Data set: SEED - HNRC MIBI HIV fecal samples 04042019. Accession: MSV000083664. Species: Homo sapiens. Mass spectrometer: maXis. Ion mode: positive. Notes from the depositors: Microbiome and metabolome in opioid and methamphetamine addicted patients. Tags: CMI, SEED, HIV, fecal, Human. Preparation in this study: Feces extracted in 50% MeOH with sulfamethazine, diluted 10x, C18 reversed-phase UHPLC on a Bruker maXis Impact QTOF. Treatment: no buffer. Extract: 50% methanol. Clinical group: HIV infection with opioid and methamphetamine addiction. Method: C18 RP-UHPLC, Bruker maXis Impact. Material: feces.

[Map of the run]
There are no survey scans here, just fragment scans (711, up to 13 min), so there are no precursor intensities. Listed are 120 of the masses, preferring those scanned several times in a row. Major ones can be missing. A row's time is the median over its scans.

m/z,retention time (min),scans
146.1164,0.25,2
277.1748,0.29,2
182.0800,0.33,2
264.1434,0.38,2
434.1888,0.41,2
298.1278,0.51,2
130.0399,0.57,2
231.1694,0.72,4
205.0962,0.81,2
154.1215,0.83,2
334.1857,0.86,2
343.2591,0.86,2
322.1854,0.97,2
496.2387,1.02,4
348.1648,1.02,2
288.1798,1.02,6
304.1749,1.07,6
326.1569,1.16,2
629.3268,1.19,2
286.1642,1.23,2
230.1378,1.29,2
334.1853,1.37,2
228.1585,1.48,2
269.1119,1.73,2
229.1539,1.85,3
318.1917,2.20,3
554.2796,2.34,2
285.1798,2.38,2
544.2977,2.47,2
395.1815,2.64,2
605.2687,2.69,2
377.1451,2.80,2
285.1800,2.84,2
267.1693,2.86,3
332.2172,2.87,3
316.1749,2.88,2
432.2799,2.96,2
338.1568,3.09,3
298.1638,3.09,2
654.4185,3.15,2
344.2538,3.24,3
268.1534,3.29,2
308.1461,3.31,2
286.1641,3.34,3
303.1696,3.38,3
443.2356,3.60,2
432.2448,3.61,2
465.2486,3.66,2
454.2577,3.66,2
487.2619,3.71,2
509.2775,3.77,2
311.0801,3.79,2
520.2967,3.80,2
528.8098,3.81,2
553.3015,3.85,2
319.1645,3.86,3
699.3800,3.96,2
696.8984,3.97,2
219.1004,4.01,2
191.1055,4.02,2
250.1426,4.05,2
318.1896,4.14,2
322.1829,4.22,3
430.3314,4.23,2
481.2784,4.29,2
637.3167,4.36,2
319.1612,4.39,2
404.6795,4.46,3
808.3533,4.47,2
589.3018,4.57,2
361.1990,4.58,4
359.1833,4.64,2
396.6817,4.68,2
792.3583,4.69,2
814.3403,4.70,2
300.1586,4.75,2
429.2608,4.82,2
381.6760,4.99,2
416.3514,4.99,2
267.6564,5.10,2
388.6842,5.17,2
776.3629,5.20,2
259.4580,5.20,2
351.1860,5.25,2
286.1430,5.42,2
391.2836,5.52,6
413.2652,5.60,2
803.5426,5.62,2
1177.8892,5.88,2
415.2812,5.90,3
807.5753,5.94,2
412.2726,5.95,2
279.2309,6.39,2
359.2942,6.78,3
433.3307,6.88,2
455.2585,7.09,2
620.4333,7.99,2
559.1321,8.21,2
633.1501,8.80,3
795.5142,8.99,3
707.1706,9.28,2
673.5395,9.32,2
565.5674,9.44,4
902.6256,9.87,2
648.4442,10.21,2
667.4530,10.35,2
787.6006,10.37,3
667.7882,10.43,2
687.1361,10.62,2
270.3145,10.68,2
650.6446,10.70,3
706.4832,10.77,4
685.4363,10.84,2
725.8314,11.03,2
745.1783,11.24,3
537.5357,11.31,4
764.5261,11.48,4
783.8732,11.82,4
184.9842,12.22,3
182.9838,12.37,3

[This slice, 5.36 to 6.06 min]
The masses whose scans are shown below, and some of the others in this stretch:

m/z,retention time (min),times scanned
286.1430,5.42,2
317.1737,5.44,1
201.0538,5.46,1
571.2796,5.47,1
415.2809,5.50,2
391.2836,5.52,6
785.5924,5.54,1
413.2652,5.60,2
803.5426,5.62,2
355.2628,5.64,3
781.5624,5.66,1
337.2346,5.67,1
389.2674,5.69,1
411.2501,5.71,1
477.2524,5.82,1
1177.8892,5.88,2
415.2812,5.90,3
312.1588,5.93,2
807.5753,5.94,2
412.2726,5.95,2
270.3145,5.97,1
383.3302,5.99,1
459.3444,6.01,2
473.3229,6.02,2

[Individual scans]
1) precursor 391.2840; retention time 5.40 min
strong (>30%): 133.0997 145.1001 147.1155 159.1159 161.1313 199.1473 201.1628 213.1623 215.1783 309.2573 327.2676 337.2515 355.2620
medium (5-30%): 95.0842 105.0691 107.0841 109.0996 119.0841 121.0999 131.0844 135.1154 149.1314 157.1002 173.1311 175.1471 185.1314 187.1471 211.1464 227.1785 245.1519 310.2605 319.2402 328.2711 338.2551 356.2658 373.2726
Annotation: [M+H]+, C24H38O4, CC(CCC(=O)O)C1CCC2C3CCC4CC(O)CCC4(C)C3CC(=O)C12C, 12-Ketolithocholic acid [level 2]. (Lipids and lipid-like molecules / Steroids and steroid derivatives).
Assigned peaks: 373.2726 = C24H37O3+ (loss of H2O); 355.2620 = C24H35O2+ (loss of 2 H2O); 337.2515 = C24H33O+ (loss of 3 H2O); 319.2402 = C24H31+; 245.1519 = C16H21O2+; 227.1785 = C17H23+; 215.1783 = C16H23+; 213.1623 = C16H21+; 211.1464 = C16H19+; 201.1628 = C15H21+; 199.1473 = C15H19+; 187.1471 = C14H19+; 185.1314 = C14H17+; 175.1471 = C13H19+; 173.1311 = C13H17+; 161.1313 = C12H17+; 159.1159 = C12H15+; 157.1002 = C12H13+; 149.1314 = C11H17+; 147.1155 = C11H15+; 145.1001 = C11H13+; 135.1154 = C10H15+; 133.0997 = C10H13+; 131.0844 = C10H11+; 121.0999 = C9H13+; 119.0841 = C9H11+; 109.0996 = C8H13+; 107.0841 = C8H11+; 105.0691 = C8H9+; 95.0842 = C7H11+

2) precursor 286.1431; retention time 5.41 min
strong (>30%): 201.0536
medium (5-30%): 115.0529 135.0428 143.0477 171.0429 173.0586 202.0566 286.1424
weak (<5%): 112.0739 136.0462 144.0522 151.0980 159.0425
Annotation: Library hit: Piperine; C17H19NO3; [M+H]+; O=C(C=CC=Cc1ccc2c(c1)OCO2)N1CCCCC1. (Alkaloids and derivatives).
Assigned peaks: 286.1424 = precursor; 201.0536 = C12H9O3+ from *C(=O)C=CC=Cc1ccc2c(c1)OCO2; 173.0586 = C11H9O2+ from *C=CC=Cc1ccc2c(c1)OCO2; 171.0429 = C11H7O2+; 159.0425 = C10H7O2+; 143.0477 = C10H7O+; 135.0428 = C8H7O2+; 115.0529 = C9H7+; 112.0739 = C6H10NO+ from *C(=O)N1CCCCC1

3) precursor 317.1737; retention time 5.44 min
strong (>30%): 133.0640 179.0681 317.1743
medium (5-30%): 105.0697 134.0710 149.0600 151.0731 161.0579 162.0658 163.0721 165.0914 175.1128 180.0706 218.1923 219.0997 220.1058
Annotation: Ion C19H25O4+, likely [M+H]+ of C19H24O4; structure open. Estimated probability 0.72.
Assigned peaks: 317.1743 = precursor; 219.0997 = C13H15O3+ (loss of C6H10O); 179.0681 = C10H11O3+; 162.0658 = C10H10O2+•; 161.0579 = C10H9O2+; 151.0731 = C9H11O2+; 134.0710 = C9H10O+•; 133.0640 = C9H9O+; 105.0697 = C8H9+

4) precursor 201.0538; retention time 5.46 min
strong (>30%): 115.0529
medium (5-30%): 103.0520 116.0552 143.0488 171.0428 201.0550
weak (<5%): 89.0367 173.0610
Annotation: Composition C12H9O3+; not identified further. Estimated probability 1.00. Class: Benzodioxoles.
Assigned peaks: 201.0550 = precursor; 171.0428 = C11H7O2+ (loss of CH2O); 143.0488 = C10H7O+ (loss of C2H2O2); 115.0529 = C9H7+ (loss of C3H2O3)

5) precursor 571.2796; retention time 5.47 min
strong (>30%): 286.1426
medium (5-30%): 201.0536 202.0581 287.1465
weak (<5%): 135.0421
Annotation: Elutes with scan 2, and the two masses fit one molecule, C17H19NO3, as [M+H]+ there and [2M+H]+ here. The ion is then C34H39N2O6+.
Assigned peaks: 286.1426 = C17H20NO3+; 201.0536 = C12H9O3+

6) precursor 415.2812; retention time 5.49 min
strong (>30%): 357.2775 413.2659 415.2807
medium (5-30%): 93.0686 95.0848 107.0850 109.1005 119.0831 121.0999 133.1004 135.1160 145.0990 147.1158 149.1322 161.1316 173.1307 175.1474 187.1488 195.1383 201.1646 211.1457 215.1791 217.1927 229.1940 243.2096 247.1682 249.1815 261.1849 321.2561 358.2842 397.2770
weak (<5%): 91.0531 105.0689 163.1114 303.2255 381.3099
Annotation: Composition C24H40NaO4+; not identified further. Estimated probability 1.00. Class: Steroids and steroid derivatives.
Assigned peaks: 415.2807 = precursor; 358.2842 = C24H38O2+•; 357.2775 = C24H37O2+; 321.2561 = C24H33+; 303.2255 = C18H32NaO2+; 247.1682 = C16H23O2+; 243.2096 = C18H27+; 229.1940 = C17H25+; 217.1927 = C16H25+; 211.1457 = C16H19+; 175.1474 = C13H19+; 173.1307 = C13H17+; 161.1316 = C12H17+; 149.1322 = C11H17+; 147.1158 = C11H15+; 145.0990 = C11H13+; 135.1160 = C10H15+; 133.1004 = C10H13+; 121.0999 = C9H13+; 109.1005 = C8H13+; 107.0850 = C8H11+; 105.0689 = C8H9+; 95.0848 = C7H11+; 93.0686 = C7H9+; 91.0531 = C7H7+

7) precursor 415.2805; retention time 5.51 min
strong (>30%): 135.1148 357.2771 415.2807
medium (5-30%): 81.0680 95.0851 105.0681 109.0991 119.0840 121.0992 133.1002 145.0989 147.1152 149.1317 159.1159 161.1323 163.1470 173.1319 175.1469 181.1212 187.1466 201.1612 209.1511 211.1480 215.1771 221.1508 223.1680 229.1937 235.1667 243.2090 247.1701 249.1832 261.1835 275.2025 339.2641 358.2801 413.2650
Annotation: Deoxycholic acid, CC(CCC(=O)O)C1CCC2C3CCC4CC(O)CCC4(C)C3CC(O)C12C or a close isomer (C24H40O4, [M+Na]+). Estimated probability 0.94. Class: Steroids and steroid derivatives.
Candidates for C24H40O4 [M+Na]+, with the chance of each: Deoxycholic acid, CC(CCC(=O)O)C1CCC2C3CCC4CC(O)CCC4(C)C3CC(O)C12C: 0.45; CC(CCC(=O)O)C1CCC2C3CCC4CC(O)CCC4(C)C3C(O)CC12C: 0.06; ChenoDeoxyCholic acid, CC(CCC(=O)O)C1CCC2C3C(O)CC4CC(O)CCC4(C)C3CCC12C: 0.05; CC(CCC(=O)O)C1CC(O)C2C3CCC4CC(O)CCC4(C)C3CCC12C: 0.03; Avideoxycholic acid, CC(CCC(=O)O)C1C(O)CC2C3CCC4CC(O)CCC4(C)C3CCC21C: 0.03; not listed: 0.38
Assigned peaks: 415.2807 = precursor; 357.2771 = C24H37O2+; 261.1835 = C17H25O2+; 249.1832 = C16H25O2+; 243.2090 = C18H27+; 235.1667 = C15H23O2+; 229.1937 = C17H25+; 223.1680 = C14H23O2+; 221.1508 = C14H21O2+; 215.1771 = C16H23+; 209.1511 = C13H21O2+; 201.1612 = C15H21+; 187.1466 = C14H19+; 181.1212 = C11H17O2+; 175.1469 = C13H19+; 173.1319 = C13H17+; 163.1470 = C12H19+; 159.1159 = C12H15+; 149.1317 = C11H17+; 147.1152 = C11H15+; 145.0989 = C11H13+; 135.1148 = C10H15+; 133.1002 = C10H13+; 121.0992 = C9H13+; 119.0840 = C9H11+; 105.0681 = C8H9+; 95.0851 = C7H11+

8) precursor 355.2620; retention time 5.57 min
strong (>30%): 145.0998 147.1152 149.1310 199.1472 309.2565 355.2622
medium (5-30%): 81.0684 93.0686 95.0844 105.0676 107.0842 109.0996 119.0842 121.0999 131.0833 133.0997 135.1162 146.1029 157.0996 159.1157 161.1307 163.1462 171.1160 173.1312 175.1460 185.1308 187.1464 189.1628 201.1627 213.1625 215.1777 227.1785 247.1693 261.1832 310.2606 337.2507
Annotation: Composition C24H35O2+; not identified further. Estimated probability 1.00. Class: Steroids and steroid derivatives. May be an in-source fragment.
Assigned peaks: 355.2622 = precursor; 337.2507 = C24H33O+ (loss of H2O); 309.2565 = C23H33+ (loss of CH2O2); 261.1832 = C17H25O2+ (loss of C7H10); 227.1785 = C17H23+; 215.1777 = C16H23+; 213.1625 = C16H21+; 201.1627 = C15H21+; 199.1472 = C15H19+; 189.1628 = C14H21+; 187.1464 = C14H19+; 185.1308 = C14H17+; 175.1460 = C13H19+; 173.1312 = C13H17+; 171.1160 = C13H15+; 163.1462 = C12H19+; 161.1307 = C12H17+; 159.1157 = C12H15+; 157.0996 = C12H13+; 149.1310 = C11H17+; 147.1152 = C11H15+; 145.0998 = C11H13+; 135.1162 = C10H15+; 133.0997 = C10H13+; 121.0999 = C9H13+; 119.0842 = C9H11+; 109.0996 = C8H13+; 107.0842 = C8H11+; 95.0844 = C7H11+; 93.0686 = C7H9+; 81.0684 = C6H9+

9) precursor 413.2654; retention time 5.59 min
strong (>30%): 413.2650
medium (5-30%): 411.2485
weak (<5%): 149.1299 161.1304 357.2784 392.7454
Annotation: Appears at about the same time as scan 1, and together they fit one molecule, C24H38O4, as [M+H]+ there and [M+Na]+ here. That would make the ion C24H38NaO4+.

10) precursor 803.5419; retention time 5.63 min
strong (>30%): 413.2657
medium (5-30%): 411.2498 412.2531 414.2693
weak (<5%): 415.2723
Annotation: Composition C48H76NaO8+; not identified further. Estimated probability 1.00. Class: Steroids and steroid derivatives.
Assigned peaks: 413.2657 = C26H37O4+; 411.2498 = C26H35O4+

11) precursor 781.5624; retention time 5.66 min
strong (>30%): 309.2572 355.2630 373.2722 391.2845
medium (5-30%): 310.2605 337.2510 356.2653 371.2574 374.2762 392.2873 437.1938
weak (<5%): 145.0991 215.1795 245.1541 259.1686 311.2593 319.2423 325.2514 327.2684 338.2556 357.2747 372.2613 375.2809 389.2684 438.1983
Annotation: Composition C48H77O8+; not identified further. A better scan would help confirm this.

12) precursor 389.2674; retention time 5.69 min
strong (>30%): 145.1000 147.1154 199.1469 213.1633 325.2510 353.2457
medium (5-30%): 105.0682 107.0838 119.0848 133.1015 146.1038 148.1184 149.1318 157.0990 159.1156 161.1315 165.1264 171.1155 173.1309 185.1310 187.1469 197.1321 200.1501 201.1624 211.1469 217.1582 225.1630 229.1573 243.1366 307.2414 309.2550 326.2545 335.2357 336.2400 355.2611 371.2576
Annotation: Composition C24H37O4+; not identified further. Estimated probability 1.00. Class: Steroids and steroid derivatives.
Assigned peaks: 353.2457 = C24H33O2+ (loss of 2 H2O); 335.2357 = C24H31O+ (loss of 3 H2O); 325.2510 = C23H33O+ (loss of CH2O2 + H2O); 309.2550 = C23H33+ (loss of CH4O4); 307.2414 = C23H31+; 243.1366 = C16H19O2+; 229.1573 = C16H21O+; 225.1630 = C17H21+; 213.1633 = C16H21+; 211.1469 = C16H19+; 201.1624 = C15H21+; 199.1469 = C15H19+; 187.1469 = C14H19+; 185.1310 = C14H17+; 173.1309 = C13H17+; 171.1155 = C13H15+; 165.1264 = C11H17O+; 161.1315 = C12H17+; 159.1156 = C12H15+; 157.0990 = C12H13+; 149.1318 = C11H17+; 147.1154 = C11H15+; 145.1000 = C11H13+; 119.0848 = C9H11+; 107.0838 = C8H11+; 105.0682 = C8H9+

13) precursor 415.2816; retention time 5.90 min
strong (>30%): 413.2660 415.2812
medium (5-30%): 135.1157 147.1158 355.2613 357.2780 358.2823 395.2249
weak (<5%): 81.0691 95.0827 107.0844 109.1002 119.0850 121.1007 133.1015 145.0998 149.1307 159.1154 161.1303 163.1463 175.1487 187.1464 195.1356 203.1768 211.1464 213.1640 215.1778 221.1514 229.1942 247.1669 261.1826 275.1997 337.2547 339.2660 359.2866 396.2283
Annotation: Composition C24H40NaO4+; not identified further.

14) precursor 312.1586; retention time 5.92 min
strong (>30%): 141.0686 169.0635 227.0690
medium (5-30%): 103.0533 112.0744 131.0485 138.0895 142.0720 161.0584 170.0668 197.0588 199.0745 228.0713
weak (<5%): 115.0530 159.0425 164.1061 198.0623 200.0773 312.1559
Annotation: Composition C19H22NO3+; not identified further. Estimated probability 1.00. Class: Benzodioxoles.
Assigned peaks: 312.1559 = precursor; 227.0690 = C14H11O3+ (loss of C5H11N); 199.0745 = C13H11O2+; 197.0588 = C13H9O2+; 169.0635 = C12H9O+; 161.0584 = C10H9O2+; 141.0686 = C11H9+; 138.0895 = C8H12NO+; 131.0485 = C9H7O+; 112.0744 = C6H10NO+; 103.0533 = C8H7+

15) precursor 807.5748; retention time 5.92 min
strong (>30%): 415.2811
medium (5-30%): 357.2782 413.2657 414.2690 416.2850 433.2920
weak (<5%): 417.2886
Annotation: Composition C48H80NaO8+; not identified further. Estimated probability 1.00. Class: Steroids and steroid derivatives.
Assigned peaks: 433.2920 = C26H41O5+; 415.2811 = C26H39O4+; 413.2657 = C26H37O4+

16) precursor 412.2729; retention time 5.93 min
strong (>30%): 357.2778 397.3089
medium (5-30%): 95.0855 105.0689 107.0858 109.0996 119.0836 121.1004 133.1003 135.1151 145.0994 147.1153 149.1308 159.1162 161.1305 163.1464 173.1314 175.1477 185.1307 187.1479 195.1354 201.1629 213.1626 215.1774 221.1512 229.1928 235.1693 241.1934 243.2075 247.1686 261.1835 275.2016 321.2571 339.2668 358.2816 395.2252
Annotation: Low-mass fragments fit 173.1314 C13H17+, 163.1464 C12H19+, 161.1305 C12H17+, 159.1162 C12H15+, 149.1308 C11H17+, 147.1153 C11H15+, 145.0994 C11H13+, 135.1151 C10H15+, 133.1003 C10H13+, 121.1004 C9H13+, 109.0996 C8H13+, 105.0689 C8H9+, 95.0855 C7H11+.

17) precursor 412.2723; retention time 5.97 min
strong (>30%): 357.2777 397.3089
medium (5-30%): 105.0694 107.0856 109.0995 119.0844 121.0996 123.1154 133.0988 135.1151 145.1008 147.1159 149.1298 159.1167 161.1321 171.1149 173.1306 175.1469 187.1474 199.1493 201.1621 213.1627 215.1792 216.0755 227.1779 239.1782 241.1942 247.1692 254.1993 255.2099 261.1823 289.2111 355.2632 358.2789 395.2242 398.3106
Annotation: Low-mass fragments fit 173.1306 C13H17+, 171.1149 C13H15+, 161.1321 C12H17+, 147.1159 C11H15+, 145.1008 C11H13+, 135.1151 C10H15+, 123.1154 C9H15+, 121.0996 C9H13+, 119.0844 C9H11+, 109.0995 C8H13+, 107.0856 C8H11+, 105.0694 C8H9+.

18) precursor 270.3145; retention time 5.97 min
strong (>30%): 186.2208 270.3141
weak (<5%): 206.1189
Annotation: Composition C18H40N+; not identified further. Estimated probability 0.98. Class: Organonitrogen compounds. A better scan would help confirm this.
Assigned peaks: 270.3141 = precursor; 186.2208 = C12H28N+ (loss of C6H12)

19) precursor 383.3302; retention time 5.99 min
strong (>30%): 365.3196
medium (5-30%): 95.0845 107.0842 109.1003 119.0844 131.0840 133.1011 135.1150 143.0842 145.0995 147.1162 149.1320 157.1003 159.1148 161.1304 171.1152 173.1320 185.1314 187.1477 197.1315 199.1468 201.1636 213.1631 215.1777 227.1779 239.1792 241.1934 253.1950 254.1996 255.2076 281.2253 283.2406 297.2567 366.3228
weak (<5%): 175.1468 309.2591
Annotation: Ion C27H43O+, likely [M+H-2H2O]+ of C27H46O3; structure open. Estimated probability 0.90. Class: Steroids and steroid derivatives.
Assigned peaks: 297.2567 = C22H33+ (loss of C5H10O); 283.2406 = C21H31+; 281.2253 = C21H29+; 255.2076 = C19H27+; 254.1996 = C19H26+•; 241.1934 = C18H25+; 227.1779 = C17H23+; 215.1777 = C16H23+; 213.1631 = C16H21+; 199.1468 = C15H19+; 197.1315 = C15H17+; 185.1314 = C14H17+; 175.1468 = C13H19+; 173.1320 = C13H17+; 171.1152 = C13H15+; 161.1304 = C12H17+; 159.1148 = C12H15+; 157.1003 = C12H13+; 149.1320 = C11H17+; 147.1162 = C11H15+; 145.0995 = C11H13+; 143.0842 = C11H11+; 135.1150 = C10H15+; 131.0840 = C10H11+; 119.0844 = C9H11+; 109.1003 = C8H13+; 107.0842 = C8H11+; 95.0845 = C7H11+

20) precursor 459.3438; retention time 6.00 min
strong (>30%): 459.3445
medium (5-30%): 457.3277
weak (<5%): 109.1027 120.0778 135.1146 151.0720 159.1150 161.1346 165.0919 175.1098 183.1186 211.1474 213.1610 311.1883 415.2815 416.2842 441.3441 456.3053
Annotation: Best ion formula, uncertain: C29H47O4+. This spectrum alone may not be enough to confirm it.

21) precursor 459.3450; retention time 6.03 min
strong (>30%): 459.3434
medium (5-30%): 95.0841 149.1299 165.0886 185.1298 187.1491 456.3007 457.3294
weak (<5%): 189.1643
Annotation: Composition C29H47O4+; not identified further. A better scan would help confirm this.

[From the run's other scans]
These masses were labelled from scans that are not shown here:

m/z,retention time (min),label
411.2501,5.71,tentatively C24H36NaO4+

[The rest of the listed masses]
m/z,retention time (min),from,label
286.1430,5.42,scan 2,"putatively Piperine, C17H19NO3 [M+H]+"
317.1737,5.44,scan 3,probably C19H24O4 [M+H]+
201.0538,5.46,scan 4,C12H9O3+
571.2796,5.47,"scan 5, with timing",probably [2M+H]+ of the molecule that gives 286.1430 (putatively Piperine)
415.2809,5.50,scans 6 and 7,"Deoxycholic acid or an isomer, C24H40O4 [M+Na]+"
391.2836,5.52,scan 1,"putatively 12-Ketolithocholic acid, C24H38O4 [M+H]+"
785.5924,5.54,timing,probably [2M+H]+ of the molecule that gives 415.2809 (Deoxycholic acid or an isomer)
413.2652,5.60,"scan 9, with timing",probably [M+Na]+ of the molecule that gives 391.2836 (putatively 12-Ketolithocholic acid)
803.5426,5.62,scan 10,C48H76NaO8+
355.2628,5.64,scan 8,C24H35O2+
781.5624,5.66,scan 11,probably C48H77O8+
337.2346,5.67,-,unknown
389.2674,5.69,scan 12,C24H37O4+
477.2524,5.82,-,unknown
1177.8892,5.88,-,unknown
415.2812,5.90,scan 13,probably C24H40NaO4+
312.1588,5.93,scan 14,C19H22NO3+
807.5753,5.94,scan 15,C48H80NaO8+
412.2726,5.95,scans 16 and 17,unknown
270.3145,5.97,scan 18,probably C18H40N+
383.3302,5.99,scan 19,probably C27H46O3 [M+H-2H2O]+
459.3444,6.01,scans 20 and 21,tentatively C29H47O4+
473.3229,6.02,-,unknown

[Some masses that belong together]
- At 5.42 min, 2 masses probably come from one molecule, putatively Piperine (C17H19NO3): 286.1430 [M+H]+ and 571.2796 [2M+H]+.
- At 5.50 min, 2 masses probably come from one molecule, Deoxycholic acid or an isomer (C24H40O4): 415.2809 [M+Na]+ and 785.5924 [2M+H]+.
- At 5.52 min, 2 masses probably come from one molecule, putatively 12-Ketolithocholic acid (C24H38O4): 391.2836 [M+H]+ and 413.2652 [M+Na]+.